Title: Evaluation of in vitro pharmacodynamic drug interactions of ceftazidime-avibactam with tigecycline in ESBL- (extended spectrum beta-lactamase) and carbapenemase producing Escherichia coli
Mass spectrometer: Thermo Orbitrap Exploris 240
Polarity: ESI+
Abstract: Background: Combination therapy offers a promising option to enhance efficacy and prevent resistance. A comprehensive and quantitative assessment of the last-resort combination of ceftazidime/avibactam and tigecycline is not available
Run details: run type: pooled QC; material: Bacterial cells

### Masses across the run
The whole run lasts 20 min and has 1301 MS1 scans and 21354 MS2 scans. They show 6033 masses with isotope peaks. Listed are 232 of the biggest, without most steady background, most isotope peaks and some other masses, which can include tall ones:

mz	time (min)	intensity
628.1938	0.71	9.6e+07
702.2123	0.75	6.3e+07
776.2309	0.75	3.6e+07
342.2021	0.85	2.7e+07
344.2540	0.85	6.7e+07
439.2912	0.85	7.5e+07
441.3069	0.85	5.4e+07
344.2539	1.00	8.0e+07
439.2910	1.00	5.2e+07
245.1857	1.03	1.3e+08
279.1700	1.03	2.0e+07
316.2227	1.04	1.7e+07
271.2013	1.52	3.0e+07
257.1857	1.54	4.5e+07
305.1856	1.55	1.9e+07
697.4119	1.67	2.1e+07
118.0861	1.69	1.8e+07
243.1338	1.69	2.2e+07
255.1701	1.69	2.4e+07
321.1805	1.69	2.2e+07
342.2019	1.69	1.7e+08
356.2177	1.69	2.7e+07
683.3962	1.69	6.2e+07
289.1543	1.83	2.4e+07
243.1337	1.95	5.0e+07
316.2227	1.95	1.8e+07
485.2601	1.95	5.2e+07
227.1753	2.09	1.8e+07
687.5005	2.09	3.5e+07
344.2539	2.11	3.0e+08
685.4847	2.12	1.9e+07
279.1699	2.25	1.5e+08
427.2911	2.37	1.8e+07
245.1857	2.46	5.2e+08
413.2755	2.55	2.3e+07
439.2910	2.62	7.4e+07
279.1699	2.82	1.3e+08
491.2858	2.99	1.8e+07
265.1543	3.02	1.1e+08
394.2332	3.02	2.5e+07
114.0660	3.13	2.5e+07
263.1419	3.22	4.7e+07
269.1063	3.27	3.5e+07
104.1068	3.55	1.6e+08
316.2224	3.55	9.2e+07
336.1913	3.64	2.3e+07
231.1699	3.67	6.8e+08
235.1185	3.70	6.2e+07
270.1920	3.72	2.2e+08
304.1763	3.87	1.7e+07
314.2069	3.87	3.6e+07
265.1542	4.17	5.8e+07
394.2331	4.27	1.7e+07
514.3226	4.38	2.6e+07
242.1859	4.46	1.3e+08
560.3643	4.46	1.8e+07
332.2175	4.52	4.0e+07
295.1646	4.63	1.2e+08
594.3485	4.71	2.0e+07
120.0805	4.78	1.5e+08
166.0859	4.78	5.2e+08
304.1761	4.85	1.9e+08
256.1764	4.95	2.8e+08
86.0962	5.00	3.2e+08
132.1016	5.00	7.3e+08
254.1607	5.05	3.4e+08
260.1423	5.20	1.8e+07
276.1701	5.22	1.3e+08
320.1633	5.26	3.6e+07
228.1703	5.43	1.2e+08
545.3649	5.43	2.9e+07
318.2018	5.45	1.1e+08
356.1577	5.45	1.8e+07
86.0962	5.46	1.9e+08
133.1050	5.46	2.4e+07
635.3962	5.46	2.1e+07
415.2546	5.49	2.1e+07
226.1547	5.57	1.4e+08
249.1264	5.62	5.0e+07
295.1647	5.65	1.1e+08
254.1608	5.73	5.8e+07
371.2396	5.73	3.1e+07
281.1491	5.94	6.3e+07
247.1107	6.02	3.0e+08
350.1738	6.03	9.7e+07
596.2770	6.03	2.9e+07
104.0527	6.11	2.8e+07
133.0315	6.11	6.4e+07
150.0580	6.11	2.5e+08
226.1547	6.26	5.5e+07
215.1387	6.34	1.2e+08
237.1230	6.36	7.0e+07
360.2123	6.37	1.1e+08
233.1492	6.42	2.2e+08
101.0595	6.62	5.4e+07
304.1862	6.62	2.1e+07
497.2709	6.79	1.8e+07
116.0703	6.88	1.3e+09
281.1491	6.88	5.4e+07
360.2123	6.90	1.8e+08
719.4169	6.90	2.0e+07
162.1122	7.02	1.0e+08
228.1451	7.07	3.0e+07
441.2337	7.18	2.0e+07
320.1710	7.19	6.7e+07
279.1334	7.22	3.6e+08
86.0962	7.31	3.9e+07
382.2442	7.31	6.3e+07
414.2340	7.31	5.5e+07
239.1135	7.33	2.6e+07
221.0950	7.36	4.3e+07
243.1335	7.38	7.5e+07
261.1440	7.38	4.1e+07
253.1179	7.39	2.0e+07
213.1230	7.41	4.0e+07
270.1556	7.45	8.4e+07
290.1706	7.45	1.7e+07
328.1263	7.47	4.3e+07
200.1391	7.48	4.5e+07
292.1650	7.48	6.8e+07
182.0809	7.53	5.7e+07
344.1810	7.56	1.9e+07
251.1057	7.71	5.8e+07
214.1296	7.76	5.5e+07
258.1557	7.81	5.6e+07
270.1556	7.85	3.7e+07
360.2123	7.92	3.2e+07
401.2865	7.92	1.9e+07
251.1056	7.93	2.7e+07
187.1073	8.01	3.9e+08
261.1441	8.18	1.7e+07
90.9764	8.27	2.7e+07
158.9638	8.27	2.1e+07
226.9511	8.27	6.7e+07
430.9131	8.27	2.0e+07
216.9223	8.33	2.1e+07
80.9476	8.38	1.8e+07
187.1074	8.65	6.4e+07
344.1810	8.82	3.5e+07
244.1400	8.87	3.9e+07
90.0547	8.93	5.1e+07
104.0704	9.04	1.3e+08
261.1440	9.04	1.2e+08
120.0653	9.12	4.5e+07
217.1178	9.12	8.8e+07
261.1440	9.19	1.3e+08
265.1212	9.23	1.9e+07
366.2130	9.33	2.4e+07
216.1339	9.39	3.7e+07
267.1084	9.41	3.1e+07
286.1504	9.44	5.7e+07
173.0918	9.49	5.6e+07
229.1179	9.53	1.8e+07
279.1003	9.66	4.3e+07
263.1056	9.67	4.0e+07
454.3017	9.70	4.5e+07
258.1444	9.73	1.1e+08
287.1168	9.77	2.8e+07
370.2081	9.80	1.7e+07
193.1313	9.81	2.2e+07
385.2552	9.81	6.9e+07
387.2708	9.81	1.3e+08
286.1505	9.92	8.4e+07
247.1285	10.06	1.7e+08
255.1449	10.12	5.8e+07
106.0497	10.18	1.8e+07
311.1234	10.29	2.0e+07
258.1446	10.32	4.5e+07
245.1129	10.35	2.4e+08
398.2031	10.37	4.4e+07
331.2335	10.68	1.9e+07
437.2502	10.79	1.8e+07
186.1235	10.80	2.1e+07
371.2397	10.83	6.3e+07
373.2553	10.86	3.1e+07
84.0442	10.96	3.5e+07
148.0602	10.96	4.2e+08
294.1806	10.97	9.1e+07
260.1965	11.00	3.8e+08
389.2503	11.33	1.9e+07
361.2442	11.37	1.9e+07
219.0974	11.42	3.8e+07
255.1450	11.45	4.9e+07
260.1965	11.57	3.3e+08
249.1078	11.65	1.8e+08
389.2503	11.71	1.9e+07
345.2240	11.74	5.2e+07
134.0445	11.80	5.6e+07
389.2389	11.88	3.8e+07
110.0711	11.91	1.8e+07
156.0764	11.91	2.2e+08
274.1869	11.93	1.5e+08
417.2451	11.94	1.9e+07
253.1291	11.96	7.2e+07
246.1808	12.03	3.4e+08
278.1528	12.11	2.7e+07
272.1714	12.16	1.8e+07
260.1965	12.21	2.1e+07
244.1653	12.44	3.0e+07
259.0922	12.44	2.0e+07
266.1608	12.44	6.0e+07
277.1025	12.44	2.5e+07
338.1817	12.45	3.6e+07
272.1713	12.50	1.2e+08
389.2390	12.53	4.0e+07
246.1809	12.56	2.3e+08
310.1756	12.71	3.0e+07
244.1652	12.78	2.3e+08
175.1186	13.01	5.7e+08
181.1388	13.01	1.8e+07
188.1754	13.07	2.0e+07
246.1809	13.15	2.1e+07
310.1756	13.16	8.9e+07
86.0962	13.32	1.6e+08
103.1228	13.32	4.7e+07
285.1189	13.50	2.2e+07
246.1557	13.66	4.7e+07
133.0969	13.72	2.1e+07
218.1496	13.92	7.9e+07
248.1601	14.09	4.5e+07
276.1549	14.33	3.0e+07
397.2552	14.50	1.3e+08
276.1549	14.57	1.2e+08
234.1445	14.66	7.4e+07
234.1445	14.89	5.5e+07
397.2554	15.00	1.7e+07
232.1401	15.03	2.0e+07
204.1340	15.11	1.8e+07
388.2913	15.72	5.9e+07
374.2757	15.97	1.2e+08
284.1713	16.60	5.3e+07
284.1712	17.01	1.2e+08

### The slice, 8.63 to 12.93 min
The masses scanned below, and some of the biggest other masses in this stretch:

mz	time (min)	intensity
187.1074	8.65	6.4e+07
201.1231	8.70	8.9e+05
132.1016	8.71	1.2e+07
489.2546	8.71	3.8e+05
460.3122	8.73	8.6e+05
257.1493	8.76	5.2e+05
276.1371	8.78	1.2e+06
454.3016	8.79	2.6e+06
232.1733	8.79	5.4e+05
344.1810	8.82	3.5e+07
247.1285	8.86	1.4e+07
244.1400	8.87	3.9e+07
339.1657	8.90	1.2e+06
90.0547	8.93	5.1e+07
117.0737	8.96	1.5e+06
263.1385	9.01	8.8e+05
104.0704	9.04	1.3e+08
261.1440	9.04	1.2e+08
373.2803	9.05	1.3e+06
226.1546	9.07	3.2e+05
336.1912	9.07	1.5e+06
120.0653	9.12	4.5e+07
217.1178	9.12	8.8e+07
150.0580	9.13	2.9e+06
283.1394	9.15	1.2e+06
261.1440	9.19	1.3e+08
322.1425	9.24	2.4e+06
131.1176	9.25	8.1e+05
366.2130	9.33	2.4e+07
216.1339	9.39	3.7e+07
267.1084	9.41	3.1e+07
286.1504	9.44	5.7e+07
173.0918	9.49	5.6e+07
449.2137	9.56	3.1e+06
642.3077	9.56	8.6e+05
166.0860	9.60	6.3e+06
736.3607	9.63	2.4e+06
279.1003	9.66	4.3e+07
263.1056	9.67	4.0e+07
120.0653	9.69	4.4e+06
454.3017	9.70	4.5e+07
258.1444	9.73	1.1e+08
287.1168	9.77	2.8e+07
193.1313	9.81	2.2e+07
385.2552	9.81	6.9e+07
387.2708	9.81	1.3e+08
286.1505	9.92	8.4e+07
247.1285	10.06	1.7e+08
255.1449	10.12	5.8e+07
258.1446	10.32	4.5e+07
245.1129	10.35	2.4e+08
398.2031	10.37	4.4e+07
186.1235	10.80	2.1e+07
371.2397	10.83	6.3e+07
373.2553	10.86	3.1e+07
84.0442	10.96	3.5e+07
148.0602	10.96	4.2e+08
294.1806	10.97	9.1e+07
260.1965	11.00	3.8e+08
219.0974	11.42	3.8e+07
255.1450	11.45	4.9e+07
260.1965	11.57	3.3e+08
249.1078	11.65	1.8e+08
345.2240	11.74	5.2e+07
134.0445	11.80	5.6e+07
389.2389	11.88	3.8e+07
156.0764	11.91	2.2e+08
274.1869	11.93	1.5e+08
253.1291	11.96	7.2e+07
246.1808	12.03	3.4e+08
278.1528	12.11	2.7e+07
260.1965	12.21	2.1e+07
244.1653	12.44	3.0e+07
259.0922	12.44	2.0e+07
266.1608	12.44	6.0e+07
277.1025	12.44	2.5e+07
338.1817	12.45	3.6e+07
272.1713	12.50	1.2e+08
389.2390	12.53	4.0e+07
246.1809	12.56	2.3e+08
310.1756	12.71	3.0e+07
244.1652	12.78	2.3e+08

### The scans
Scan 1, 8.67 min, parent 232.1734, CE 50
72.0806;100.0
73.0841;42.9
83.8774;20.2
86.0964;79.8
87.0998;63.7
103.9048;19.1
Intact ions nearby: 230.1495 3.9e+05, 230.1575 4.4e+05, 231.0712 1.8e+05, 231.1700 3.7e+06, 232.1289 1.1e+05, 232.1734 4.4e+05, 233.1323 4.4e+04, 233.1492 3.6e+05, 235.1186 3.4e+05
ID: Tentatively ValylIsoleucine, CCC(C)C(NC(=O)C(N)C(C)C)C(=O)O or a related isomer (C11H22N2O3, [M+H]+). The selected precursor is its M+1 isotope peak.

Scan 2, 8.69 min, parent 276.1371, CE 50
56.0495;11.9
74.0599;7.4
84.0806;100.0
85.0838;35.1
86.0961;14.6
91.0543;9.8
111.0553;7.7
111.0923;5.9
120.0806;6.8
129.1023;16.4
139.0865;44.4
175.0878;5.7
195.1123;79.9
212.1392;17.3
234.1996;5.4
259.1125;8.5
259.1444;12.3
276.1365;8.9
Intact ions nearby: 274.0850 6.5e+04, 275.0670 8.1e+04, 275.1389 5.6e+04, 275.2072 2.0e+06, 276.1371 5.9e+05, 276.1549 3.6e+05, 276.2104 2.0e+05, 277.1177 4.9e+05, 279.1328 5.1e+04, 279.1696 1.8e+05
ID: Formula C11H21N3O3S ([M+H]+), rings plus double bonds: 3. No structure assigned.
Assigned peaks: 56.0495 = C3H6N+; 74.0599 = C3H8NO+; 84.0806 = C5H10N+; 86.0961 = C5H12N+; 91.0543 = C7H7+; 111.0553 = C5H7N2O+; 111.0923 = C6H11N2+; 120.0806 = C8H10N+; 129.1023 = C6H13N2O+; 139.0865 = C7H11N2O+; 195.1123 = C10H15N2O2+; 212.1392 = C10H18N3O2+ loss of CH4OS; 276.1365 = C11H22N3O3S+ (precursor)

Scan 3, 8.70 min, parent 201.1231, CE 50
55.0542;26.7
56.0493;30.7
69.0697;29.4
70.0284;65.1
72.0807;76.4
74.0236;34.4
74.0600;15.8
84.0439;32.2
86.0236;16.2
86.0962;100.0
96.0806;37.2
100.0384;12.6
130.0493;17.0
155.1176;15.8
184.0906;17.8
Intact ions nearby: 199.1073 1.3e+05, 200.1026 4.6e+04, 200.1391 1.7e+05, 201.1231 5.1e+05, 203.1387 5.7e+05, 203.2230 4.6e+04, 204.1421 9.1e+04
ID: Ion formula C9H17N2O3+; adduct and structure open. Possibly formed in the source.
Assigned peaks: 55.0542 = C4H7+; 56.0493 = C3H6N+; 69.0697 = C5H9+; 70.0284 = C3H4NO+; 72.0807 = C4H10N+; 74.0236 = C2H4NO2+; 74.0600 = C3H8NO+; 84.0439 = C4H6NO+; 86.0236 = C3H4NO2+; 86.0962 = C5H12N+; 96.0806 = C6H10N+; 100.0384 = C4H6NO2+; 130.0493 = C5H8NO3+ loss of C4H9N; 155.1176 = C8H15N2O+ loss of CH2O2

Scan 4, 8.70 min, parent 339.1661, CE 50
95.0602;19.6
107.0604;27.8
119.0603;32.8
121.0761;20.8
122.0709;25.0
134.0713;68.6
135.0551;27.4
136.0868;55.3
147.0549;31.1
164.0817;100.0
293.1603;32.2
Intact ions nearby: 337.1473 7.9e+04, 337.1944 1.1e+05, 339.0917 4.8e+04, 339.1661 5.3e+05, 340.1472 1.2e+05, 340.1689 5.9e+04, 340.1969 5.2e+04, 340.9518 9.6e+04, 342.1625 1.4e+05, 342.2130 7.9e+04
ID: Likely formula C15H22N4O5 ([M+H]+, ion C15H23N4O5+).
Assigned peaks: 95.0602 = C5H7N2+; 107.0604 = C6H7N2+; 119.0603 = C7H7N2+; 121.0761 = C7H9N2+; 122.0709 = C6H8N3+; 134.0713 = C7H8N3+; 135.0551 = C7H7N2O+; 136.0868 = C7H10N3+; 147.0549 = C8H7N2O+; 164.0817 = C8H10N3O+; 293.1603 = C14H21N4O3+ loss of CH2O2

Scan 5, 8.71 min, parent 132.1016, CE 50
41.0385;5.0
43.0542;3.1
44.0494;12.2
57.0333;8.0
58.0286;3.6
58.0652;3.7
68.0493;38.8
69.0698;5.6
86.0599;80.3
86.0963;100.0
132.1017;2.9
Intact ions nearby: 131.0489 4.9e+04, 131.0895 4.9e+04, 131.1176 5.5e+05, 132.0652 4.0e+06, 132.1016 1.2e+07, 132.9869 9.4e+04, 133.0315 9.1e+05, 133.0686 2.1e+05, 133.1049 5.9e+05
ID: Ion formula C6H14NO2+; adduct and structure open. Possibly formed in the source.
Assigned peaks: 41.0385 = C3H5+ loss of C3H9NO2; 44.0494 = C2H6N+ loss of C4H8O2; 57.0333 = C3H5O+ loss of C3H9NO; 68.0493 = C4H6N+; 69.0698 = C5H9+ loss of CH5NO2; 86.0599 = C4H8NO+ loss of C2H6O; 86.0963 = C5H12N+ loss of CH2O2; 132.1017 = C6H14NO2+ (precursor)

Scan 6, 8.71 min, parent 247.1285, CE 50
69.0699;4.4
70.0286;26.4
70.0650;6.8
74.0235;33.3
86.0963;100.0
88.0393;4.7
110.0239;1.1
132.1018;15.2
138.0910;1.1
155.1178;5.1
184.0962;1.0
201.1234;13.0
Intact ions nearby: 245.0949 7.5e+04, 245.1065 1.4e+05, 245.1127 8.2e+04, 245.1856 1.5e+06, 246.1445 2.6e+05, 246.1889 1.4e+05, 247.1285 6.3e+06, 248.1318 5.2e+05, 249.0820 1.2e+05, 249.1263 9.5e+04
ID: Ion formula C10H19N2O5+; adduct and structure open.
Assigned peaks: 69.0699 = C5H9+; 70.0286 = C3H4NO+; 70.0650 = C4H8N+; 74.0235 = C2H4NO2+; 86.0963 = C5H12N+; 88.0393 = C3H6NO2+; 132.1018 = C6H14NO2+; 155.1178 = C8H15N2O+ loss of C2H4O4; 201.1234 = C9H17N2O3+ loss of CH2O2

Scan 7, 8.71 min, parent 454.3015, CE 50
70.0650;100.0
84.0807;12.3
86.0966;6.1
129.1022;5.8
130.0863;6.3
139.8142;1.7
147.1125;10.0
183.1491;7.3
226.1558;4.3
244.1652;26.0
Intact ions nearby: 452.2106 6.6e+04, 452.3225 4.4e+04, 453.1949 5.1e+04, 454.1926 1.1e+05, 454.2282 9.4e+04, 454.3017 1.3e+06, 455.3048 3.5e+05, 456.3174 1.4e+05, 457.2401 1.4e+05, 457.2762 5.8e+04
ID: Ion formula C22H40N5O5+; adduct and structure open. Likely class: Polypeptides.
Assigned peaks: 70.0650 = C4H8N+; 84.0807 = C5H10N+; 86.0966 = C5H12N+; 129.1022 = C6H13N2O+; 130.0863 = C6H12NO2+; 147.1125 = C6H15N2O2+; 183.1491 = C10H19N2O+; 244.1652 = C11H22N3O3+

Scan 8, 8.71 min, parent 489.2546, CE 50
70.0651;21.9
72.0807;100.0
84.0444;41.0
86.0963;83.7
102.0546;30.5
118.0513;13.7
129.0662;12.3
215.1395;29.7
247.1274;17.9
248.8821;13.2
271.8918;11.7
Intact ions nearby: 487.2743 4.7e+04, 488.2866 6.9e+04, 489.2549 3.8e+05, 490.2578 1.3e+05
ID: Likely formula C21H36N4O9 ([M+H]+, ion C21H37N4O9+). Likely class: Polypeptides.
Assigned peaks: 70.0651 = C4H8N+; 72.0807 = C4H10N+; 84.0444 = C4H6NO+; 86.0963 = C5H12N+; 102.0546 = C4H8NO2+; 129.0662 = C5H9N2O2+; 215.1395 = C10H19N2O3+

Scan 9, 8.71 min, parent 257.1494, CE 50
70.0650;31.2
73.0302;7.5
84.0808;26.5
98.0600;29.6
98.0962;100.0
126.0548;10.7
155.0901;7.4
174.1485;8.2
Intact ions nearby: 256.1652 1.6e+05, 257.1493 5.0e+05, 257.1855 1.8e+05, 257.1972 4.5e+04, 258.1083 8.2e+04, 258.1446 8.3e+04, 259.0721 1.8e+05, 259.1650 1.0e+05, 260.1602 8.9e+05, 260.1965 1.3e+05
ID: Likely formula C12H20N2O4 ([M+H]+, ion C12H21N2O4+).
Assigned peaks: 70.0650 = C4H8N+; 84.0808 = C5H10N+; 98.0600 = C5H8NO+; 98.0962 = C6H12N+; 126.0548 = C6H8NO2+; 174.1485 = C9H20NO2+ loss of C3HNO2
Possible structures for C12H20N2O4 [M+H]+ (probability): CCC(C)C(NC(=O)CN1CCCC1=O)C(=O)O, p=0.10; CC(C)CC(NC(=O)C1CCCN1C=O)C(=O)O (in silico), p=0.06; CCC(C)C(NC(=O)C1CCCN1C=O)C(=O)O (in silico), p=0.05; CC(C)CC(NC(=O)CN1CCCC1=O)C(=O)O, p=0.03; something else, p=0.76

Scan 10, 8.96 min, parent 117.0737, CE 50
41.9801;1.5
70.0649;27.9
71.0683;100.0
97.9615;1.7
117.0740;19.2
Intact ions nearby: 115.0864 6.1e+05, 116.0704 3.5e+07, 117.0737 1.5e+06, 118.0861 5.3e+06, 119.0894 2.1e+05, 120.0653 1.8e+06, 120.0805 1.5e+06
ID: Ion formula C5H10NO2+; adduct and structure open. The selected precursor is its M+1 isotope peak.

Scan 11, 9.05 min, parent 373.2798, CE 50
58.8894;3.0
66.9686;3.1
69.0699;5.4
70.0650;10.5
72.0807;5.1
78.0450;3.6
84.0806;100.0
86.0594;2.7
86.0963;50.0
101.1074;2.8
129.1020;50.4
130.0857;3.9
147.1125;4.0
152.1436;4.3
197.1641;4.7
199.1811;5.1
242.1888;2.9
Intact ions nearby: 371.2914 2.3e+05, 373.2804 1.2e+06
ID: Tentatively Leu-Lys-Leu, CC(C)CC(N)C(=O)NC(CCCCN)C(=O)NC(CC(C)C)C(=O)O or a related isomer (C18H36N4O4, [M+H]+). Likely class: Polypeptides.
Assigned peaks: 69.0699 = C5H9+; 70.0650 = C4H8N+; 72.0807 = C4H10N+; 84.0806 = C5H10N+; 86.0963 = C5H12N+; 129.1020 = C6H13N2O+; 152.1436 = C10H18N+; 197.1641 = C11H21N2O+; 199.1811 = C11H23N2O+

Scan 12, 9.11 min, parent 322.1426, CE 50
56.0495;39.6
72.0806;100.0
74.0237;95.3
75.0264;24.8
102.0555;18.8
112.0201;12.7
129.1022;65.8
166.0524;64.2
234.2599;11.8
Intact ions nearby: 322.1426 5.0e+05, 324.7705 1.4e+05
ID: Likely formula C12H23N3O5S ([M+H]+, ion C12H24N3O5S+). Likely class: Polypeptides.
Assigned peaks: 56.0495 = C3H6N+; 72.0806 = C4H10N+; 74.0237 = C2H4NO2+; 102.0555 = C4H8NO2+; 129.1022 = C6H13N2O+
Possible structures for C12H23N3O5S [M+H]+ (probability): CC(C)C(NC(=O)CN)C(=O)NC(CCS(C)=O)C(=O)O (in silico), p=0.11; CC(C)C(N)C(=O)NCC(=O)NC(CCS(C)=O)C(=O)O (in silico), p=0.03; something else, p=0.86

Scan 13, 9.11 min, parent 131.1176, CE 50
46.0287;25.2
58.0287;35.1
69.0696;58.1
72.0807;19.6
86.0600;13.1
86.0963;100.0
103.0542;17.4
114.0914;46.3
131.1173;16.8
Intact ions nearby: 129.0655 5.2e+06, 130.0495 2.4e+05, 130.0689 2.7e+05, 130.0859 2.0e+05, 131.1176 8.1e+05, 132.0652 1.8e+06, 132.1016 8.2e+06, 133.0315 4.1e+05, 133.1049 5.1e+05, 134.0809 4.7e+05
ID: Likely formula C6H14N2O ([M+H]+, ion C6H15N2O+). Likely class: Carboxylic acids and derivatives.
Assigned peaks: 46.0287 = CH4NO+ loss of C5H11N; 58.0287 = C2H4NO+ loss of C4H11N; 69.0696 = C5H9+ loss of CH6N2O; 72.0807 = C4H10N+ loss of C2H5NO; 86.0600 = C4H8NO+ loss of C2H7N; 86.0963 = C5H12N+ loss of CH3NO; 114.0914 = C6H12NO+ loss of NH3; 131.1173 = C6H15N2O+ (precursor)
Possible structures for C6H14N2O [M+H]+ (probability): N-(5-aminopentyl)formamide, NCCCCCNC=O, p=0.45; something else, p=0.55

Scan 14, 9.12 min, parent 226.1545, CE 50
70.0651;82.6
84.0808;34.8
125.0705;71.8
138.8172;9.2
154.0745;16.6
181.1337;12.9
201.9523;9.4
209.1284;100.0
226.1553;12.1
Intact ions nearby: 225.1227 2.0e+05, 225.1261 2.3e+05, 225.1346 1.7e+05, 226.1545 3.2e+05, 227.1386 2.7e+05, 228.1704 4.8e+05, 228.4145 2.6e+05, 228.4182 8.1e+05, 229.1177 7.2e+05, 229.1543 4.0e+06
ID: Likely formula C11H19N3O2 ([M+H]+, ion C11H20N3O2+). Likely class: Carboxylic acids and derivatives.
Assigned peaks: 70.0651 = C4H8N+; 84.0808 = C5H10N+; 125.0705 = C6H9N2O+; 181.1337 = C10H17N2O+ loss of CH3NO; 209.1284 = C11H17N2O2+ loss of NH3; 226.1553 = C11H20N3O2+ (precursor)

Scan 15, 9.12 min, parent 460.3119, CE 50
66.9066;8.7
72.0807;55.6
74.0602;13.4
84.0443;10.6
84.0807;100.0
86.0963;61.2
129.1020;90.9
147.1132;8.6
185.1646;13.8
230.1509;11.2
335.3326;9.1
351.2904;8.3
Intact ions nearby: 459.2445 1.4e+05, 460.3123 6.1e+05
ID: Likely formula C21H41N5O6 ([M+H]+, ion C21H42N5O6+).
Assigned peaks: 72.0807 = C4H10N+; 74.0602 = C3H8NO+; 84.0443 = C4H6NO+; 84.0807 = C5H10N+; 86.0963 = C5H12N+; 129.1020 = C6H13N2O+; 147.1132 = C6H15N2O2+; 185.1646 = C10H21N2O+
Possible structures for C21H41N5O6 [M+H]+ (probability): CCC(C)C(NC(=O)C(N)C(C)C)C(=O)NC(C(=O)NC(CCCCN)C(=O)O)C(C)O (in silico), p=0.14; something else, p=0.86

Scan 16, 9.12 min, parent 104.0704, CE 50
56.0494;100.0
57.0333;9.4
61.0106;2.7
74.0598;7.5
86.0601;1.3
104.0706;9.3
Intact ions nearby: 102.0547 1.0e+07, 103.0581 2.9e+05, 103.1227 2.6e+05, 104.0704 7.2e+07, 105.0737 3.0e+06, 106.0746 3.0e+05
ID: Ion formula C4H10NO2+; adduct and structure open.
Assigned peaks: 56.0494 = C3H6N+ loss of CH4O2; 57.0333 = C3H5O+ loss of CH5NO; 74.0598 = C3H8NO+ loss of CH2O; 104.0706 = C4H10NO2+ (precursor)

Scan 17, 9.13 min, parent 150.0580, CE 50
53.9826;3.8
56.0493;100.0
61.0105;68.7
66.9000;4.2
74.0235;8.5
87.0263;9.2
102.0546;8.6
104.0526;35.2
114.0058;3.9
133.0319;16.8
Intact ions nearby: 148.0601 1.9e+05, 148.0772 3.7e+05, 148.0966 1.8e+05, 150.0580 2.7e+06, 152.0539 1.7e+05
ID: Level 2: Methionine | C5H11NO2S | [M+H]+ | CSCCC(N)C(=O)O.
Assigned peaks: 56.0493 = C3H6N+ loss of C2H6O2S; 61.0105 = C2H5S+ loss of C3H7NO2; 74.0235 = C2H4NO2+ loss of C3H8S; 87.0263 = C4H7S+ loss of CH5NO2; 102.0546 = C4H8NO2+ loss of CH4S; 104.0526 = C4H10NS+ loss of CH2O2; 133.0319 = C5H9O2S+ loss of NH3

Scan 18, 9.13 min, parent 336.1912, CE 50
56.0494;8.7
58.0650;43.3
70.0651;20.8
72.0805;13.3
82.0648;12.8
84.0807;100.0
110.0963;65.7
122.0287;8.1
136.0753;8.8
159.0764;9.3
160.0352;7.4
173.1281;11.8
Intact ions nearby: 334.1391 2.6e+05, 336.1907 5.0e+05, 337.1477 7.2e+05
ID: Likely formula C17H25N3O4 ([M+H]+, ion C17H26N3O4+). Likely class: Carboxylic acids and derivatives.
Assigned peaks: 56.0494 = C3H6N+; 58.0650 = C3H8N+; 70.0651 = C4H8N+; 72.0805 = C4H10N+; 82.0648 = C5H8N+; 84.0807 = C5H10N+; 110.0963 = C7H12N+; 136.0753 = C8H10NO+; 159.0764 = C6H11N2O3+; 160.0352 = C4H6N3O4+; 173.1281 = C8H17N2O2+
Possible structures for C17H25N3O4 [M+H]+ (probability): NCCCN1CCCC1C(=O)NC(Cc1ccc(O)cc1)C(=O)O (in silico), p=0.12; something else, p=0.88

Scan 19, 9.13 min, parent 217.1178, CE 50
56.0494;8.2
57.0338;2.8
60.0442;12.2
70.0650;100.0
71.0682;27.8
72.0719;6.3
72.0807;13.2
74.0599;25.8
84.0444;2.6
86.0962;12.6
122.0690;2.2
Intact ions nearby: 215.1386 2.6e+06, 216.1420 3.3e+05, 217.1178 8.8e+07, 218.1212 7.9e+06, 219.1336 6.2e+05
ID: Likely formula C9H16N2O4 ([M+H]+, ion C9H17N2O4+).
Assigned peaks: 56.0494 = C3H6N+; 60.0442 = C2H6NO+; 70.0650 = C4H8N+; 72.0807 = C4H10N+; 74.0599 = C3H8NO+; 86.0962 = C5H12N+
Possible structures for C9H16N2O4 [M+H]+ (probability): prolylthreonine, CC(O)C(NC(=O)C1CCCN1)C(=O)O, p=0.14; something else, p=0.86

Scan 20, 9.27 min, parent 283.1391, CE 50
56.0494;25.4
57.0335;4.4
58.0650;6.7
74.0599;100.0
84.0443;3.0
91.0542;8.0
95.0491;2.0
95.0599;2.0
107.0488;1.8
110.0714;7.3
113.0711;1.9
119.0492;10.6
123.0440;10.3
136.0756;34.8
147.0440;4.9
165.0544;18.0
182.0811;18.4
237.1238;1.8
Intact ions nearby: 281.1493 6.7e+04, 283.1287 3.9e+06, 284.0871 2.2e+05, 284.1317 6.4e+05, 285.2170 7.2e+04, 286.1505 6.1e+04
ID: Tentative composition C12H19N4O4+. Another ion of the same compound would help confirm this. The spectrum may be mixed.
Assigned peaks: 56.0494 = C3H6N+; 57.0335 = C3H5O+; 58.0650 = C3H8N+; 74.0599 = C3H8NO+; 91.0542 = C7H7+; 110.0714 = C5H8N3+; 119.0492 = C8H7O+; 123.0440 = C7H7O2+; 136.0756 = C8H10NO+; 147.0440 = C9H7O2+; 165.0544 = C9H9O3+; 182.0811 = C9H12NO3+

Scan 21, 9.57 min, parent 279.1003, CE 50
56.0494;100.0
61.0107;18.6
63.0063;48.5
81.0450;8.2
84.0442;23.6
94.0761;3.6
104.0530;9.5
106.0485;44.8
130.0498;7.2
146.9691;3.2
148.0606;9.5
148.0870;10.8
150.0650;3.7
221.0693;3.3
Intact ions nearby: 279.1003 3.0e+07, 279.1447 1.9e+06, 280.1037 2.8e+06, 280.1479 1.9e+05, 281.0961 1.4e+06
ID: Tentatively Met-Glu, CSCCC(N)C(=O)NC(CCC(=O)O)C(=O)O or a related isomer (C10H18N2O5S, [M+H]+). Likely class: Carboxylic acids and derivatives.
Assigned peaks: 56.0494 = C3H6N+; 61.0107 = C2H5S+; 81.0450 = C4H5N2+; 84.0442 = C4H6NO+; 104.0530 = C4H10NS+; 130.0498 = C5H8NO3+; 148.0606 = C5H10NO4+

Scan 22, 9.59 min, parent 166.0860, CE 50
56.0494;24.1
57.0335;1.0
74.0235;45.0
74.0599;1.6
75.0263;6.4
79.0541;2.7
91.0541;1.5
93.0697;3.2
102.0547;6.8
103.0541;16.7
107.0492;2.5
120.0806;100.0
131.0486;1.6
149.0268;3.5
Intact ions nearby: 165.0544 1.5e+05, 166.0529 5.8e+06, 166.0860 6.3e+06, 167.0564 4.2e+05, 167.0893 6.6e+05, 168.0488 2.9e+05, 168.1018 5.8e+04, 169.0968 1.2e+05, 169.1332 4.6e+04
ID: Ion formula C9H12NO2+; adduct and structure open. Likely class: Carboxylic acids and derivatives. A better scan would help confirm this.
Assigned peaks: 56.0494 = C3H6N+; 74.0235 = C2H4NO2+ loss of C7H8; 102.0547 = C4H8NO2+ loss of C5H4; 103.0541 = C8H7+ loss of CH5NO2; 120.0806 = C8H10N+ loss of CH2O2

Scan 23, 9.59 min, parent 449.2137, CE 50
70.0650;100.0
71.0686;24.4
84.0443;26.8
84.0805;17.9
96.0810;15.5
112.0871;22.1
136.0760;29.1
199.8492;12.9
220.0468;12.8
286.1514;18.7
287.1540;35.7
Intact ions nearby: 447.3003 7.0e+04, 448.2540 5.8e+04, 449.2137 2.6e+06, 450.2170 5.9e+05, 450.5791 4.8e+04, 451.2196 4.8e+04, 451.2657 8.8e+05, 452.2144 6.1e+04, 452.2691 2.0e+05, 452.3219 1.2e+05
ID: Tentative composition C20H29N6O6+.
Assigned peaks: 70.0650 = C4H8N+; 84.0443 = C4H6NO+; 84.0805 = C5H10N+; 96.0810 = C6H10N+; 112.0871 = C5H10N3+; 136.0760 = C8H10NO+; 220.0468 = C8H6N5O3+; 286.1514 = C11H20N5O4+

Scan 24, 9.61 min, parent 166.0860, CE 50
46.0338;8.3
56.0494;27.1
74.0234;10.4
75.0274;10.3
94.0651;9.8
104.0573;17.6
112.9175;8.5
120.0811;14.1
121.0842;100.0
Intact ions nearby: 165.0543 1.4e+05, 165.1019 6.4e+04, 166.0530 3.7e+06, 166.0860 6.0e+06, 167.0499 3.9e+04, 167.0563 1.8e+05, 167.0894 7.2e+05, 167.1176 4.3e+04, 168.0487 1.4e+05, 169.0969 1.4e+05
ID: Likely formula C9H11NO2 ([M+H]+, ion C9H12NO2+). Some main peaks are unassigned, so the spectrum may be mixed.

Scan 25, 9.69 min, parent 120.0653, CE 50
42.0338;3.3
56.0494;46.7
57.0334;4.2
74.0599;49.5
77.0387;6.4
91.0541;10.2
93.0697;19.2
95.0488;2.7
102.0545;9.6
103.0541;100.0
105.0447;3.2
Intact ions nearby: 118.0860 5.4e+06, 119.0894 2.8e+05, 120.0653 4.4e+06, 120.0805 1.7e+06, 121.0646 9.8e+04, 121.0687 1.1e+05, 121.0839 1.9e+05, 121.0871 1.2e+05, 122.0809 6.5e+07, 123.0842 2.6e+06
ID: Ion formula C4H10NO3+; adduct and structure open.

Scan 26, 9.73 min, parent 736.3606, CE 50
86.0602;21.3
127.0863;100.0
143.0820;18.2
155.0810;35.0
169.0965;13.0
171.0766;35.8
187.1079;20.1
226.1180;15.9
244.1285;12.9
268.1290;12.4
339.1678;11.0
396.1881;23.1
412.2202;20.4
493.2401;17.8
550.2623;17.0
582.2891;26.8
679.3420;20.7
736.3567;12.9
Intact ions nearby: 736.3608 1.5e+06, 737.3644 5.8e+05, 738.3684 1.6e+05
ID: Likely formula C32H49N9O11 ([M+H]+, ion C32H50N9O11+).
Assigned peaks: 86.0602 = C4H8NO+; 127.0863 = C6H11N2O+; 143.0820 = C6H11N2O2+; 155.0810 = C7H11N2O2+; 169.0965 = C8H13N2O2+; 171.0766 = C7H11N2O3+; 187.1079 = C8H15N2O3+; 226.1180 = C10H16N3O3+; 244.1285 = C10H18N3O4+; 268.1290 = C12H18N3O4+; 339.1678 = C16H19N8O+; 412.2202 = C19H26N9O2+; 550.2623 = C24H36N7O8+; 736.3567 = C32H50N9O11+ (precursor)
Possible structures for C32H49N9O11 [M+H]+ (probability): CC(NC(=O)C1CCCN1C(=O)CNC(=O)C(C)NC(=O)C1CCCN1C(=O)CNC(=O)C1CC(O)CN1C(=O)C1CCCN1C(=O)CN)C(=O)O (in silico), p=0.16; something else, p=0.84

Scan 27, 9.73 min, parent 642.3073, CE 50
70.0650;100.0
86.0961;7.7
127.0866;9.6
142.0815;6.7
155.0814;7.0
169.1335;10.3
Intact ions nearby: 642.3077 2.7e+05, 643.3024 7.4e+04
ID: Ion formula C27H44N7O11+; adduct and structure open. A better scan would help confirm this.
Assigned peaks: 70.0650 = C4H8N+; 86.0961 = C5H12N+; 127.0866 = C6H11N2O+; 155.0814 = C7H11N2O2+; 169.1335 = C9H17N2O+

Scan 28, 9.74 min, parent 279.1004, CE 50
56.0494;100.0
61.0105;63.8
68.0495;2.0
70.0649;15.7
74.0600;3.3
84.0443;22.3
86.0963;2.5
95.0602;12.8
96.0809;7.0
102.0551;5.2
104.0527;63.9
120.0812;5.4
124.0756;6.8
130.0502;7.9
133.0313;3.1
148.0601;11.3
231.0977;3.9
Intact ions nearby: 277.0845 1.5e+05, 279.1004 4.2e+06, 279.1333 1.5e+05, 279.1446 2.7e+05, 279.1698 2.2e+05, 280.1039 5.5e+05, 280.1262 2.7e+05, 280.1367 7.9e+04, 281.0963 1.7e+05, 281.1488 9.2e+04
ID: Tentatively Met-Glu, CSCCC(N)C(=O)NC(CCC(=O)O)C(=O)O or a related isomer (C10H18N2O5S, [M+H]+). Likely class: Carboxylic acids and derivatives.
Assigned peaks: 56.0494 = C3H6N+; 61.0105 = C2H5S+; 70.0649 = C4H8N+; 84.0443 = C4H6NO+; 95.0602 = C5H7N2+; 96.0809 = C6H10N+; 102.0551 = C4H8NO2+; 104.0527 = C4H10NS+; 120.0812 = C8H10N+; 124.0756 = C7H10NO+; 130.0502 = C5H8NO3+; 148.0601 = C5H10NO4+

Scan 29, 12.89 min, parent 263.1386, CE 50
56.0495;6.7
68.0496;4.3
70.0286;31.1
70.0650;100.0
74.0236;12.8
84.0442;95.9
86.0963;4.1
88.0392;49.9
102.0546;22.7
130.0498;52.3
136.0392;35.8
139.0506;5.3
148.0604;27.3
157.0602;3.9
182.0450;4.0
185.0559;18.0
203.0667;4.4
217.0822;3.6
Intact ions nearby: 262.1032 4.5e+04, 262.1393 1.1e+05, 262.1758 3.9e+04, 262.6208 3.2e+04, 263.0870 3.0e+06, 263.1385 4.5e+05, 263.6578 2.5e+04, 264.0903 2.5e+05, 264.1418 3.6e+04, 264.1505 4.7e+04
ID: Likely formula C14H18N2O3 ([M+H]+, ion C14H19N2O3+). The spectrum may be mixed.
Assigned peaks: 56.0495 = C3H6N+; 68.0496 = C4H6N+; 70.0286 = C3H4NO+; 70.0650 = C4H8N+; 74.0236 = C2H4NO2+; 84.0442 = C4H6NO+; 86.0963 = C5H12N+; 88.0392 = C3H6NO2+; 102.0546 = C4H8NO2+; 130.0498 = C5H8NO3+; 136.0392 = C7H6NO2+; 139.0506 = C6H7N2O2+
Possible structures for C14H18N2O3 [M+H]+ (probability): Prolylyphenylalanine, O=C(O)C(Cc1ccccc1)NC(=O)C1CCCN1, p=0.36; something else, p=0.64

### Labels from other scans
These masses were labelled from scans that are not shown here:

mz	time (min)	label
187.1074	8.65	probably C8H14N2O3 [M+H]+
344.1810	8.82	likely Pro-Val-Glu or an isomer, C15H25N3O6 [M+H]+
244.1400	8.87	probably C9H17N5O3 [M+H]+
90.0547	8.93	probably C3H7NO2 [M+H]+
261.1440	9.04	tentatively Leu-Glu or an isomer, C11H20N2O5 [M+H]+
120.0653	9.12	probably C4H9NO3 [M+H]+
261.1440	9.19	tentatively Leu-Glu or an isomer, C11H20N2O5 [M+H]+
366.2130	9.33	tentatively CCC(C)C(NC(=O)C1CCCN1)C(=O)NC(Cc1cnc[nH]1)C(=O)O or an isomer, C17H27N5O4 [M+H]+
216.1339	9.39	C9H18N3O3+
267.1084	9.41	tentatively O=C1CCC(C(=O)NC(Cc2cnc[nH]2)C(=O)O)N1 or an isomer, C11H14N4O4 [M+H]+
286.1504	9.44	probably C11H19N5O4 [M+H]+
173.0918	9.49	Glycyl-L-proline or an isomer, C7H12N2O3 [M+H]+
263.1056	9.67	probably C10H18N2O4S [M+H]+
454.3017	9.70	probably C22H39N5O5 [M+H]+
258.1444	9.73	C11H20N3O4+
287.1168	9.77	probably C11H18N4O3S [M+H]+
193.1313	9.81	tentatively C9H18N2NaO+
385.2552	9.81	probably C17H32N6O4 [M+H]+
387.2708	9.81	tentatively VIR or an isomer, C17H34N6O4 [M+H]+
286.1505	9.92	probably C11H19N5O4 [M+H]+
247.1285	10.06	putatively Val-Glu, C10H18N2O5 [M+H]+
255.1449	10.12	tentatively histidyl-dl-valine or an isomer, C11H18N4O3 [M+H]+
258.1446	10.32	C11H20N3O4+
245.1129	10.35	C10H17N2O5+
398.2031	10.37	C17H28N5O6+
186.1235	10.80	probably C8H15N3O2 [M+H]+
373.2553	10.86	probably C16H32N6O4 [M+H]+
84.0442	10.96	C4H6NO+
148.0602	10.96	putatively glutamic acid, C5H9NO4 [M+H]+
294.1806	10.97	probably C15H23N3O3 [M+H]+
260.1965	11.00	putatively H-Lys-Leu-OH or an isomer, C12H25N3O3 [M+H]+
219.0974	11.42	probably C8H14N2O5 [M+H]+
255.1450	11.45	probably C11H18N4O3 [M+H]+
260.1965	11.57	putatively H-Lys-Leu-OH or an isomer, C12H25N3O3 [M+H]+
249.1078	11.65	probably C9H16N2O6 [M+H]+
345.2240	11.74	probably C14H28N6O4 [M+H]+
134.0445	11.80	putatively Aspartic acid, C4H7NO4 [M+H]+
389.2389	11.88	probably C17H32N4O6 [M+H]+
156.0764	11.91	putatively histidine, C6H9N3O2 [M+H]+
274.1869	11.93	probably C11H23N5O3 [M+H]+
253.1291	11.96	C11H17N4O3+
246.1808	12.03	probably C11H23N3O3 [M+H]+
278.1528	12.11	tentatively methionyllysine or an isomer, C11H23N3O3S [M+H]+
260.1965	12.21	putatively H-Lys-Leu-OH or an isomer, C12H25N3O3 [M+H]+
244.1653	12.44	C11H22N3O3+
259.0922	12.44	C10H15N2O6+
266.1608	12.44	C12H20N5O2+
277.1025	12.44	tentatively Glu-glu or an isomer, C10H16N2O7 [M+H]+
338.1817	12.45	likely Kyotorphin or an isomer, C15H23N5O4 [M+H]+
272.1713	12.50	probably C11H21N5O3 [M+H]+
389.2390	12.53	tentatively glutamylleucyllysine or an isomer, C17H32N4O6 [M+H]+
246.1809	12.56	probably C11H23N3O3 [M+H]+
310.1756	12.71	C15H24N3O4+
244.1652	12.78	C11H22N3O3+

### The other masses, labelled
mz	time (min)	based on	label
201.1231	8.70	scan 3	C9H17N2O3+
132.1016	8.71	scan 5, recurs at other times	C6H14NO2+ (perhaps background, or a peak's tail)
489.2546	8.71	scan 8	probably C21H36N4O9 [M+H]+
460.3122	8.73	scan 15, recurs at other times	probably C21H41N5O6 [M+H]+ (perhaps background, or a peak's tail)
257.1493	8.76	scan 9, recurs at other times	probably C12H20N2O4 [M+H]+ (perhaps background, or a peak's tail)
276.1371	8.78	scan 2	probably C11H21N3O3S [M+H]+
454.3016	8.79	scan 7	C22H40N5O5+
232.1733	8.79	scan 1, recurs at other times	perhaps an isotope peak of C11H23N2O3+ (perhaps background, or a peak's tail)
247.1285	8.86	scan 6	C10H19N2O5+
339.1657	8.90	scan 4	probably C15H22N4O5 [M+H]+
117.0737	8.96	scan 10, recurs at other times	perhaps an isotope peak of C5H10NO2+ (perhaps background, or a peak's tail)
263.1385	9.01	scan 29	probably C14H18N2O3 [M+H]+ (the spectrum may be mixed)
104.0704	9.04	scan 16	C4H10NO2+
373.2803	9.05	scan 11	tentatively Leu-Lys-Leu or an isomer, C18H36N4O4 [M+H]+
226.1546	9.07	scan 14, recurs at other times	probably C11H19N3O2 [M+H]+ (perhaps background, or a peak's tail)
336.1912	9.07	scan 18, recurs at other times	probably C17H25N3O4 [M+H]+ (perhaps background, or a peak's tail)
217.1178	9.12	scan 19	probably C9H16N2O4 [M+H]+
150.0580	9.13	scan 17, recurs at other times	putatively Methionine, C5H11NO2S [M+H]+ (perhaps background, or a peak's tail)
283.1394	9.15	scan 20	tentatively C12H19N4O4+ (the spectrum may be mixed)
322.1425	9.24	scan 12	probably C12H23N3O5S [M+H]+
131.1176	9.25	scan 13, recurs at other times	probably C6H14N2O [M+H]+ (perhaps background, or a peak's tail)
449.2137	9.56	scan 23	tentatively C20H29N6O6+
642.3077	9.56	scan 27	probably C27H44N7O11+
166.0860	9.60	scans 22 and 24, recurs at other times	probably C9H11NO2 [M+H]+ (the spectrum may be mixed) (perhaps background, or a peak's tail)
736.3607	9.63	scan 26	probably C32H49N9O11 [M+H]+
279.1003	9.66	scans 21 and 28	tentatively Met-Glu or an isomer, C10H18N2O5S [M+H]+
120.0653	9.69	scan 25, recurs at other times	probably C4H10NO3+ (perhaps background, or a peak's tail)
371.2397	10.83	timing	probably [2M+H]+ of the molecule that gives 186.1235 (C8H15N3O2)

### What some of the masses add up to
- At 10.80 min, 2 masses probably come from one molecule, C8H15N3O2: 186.1235 [M+H]+ and 371.2397 [2M+H]+.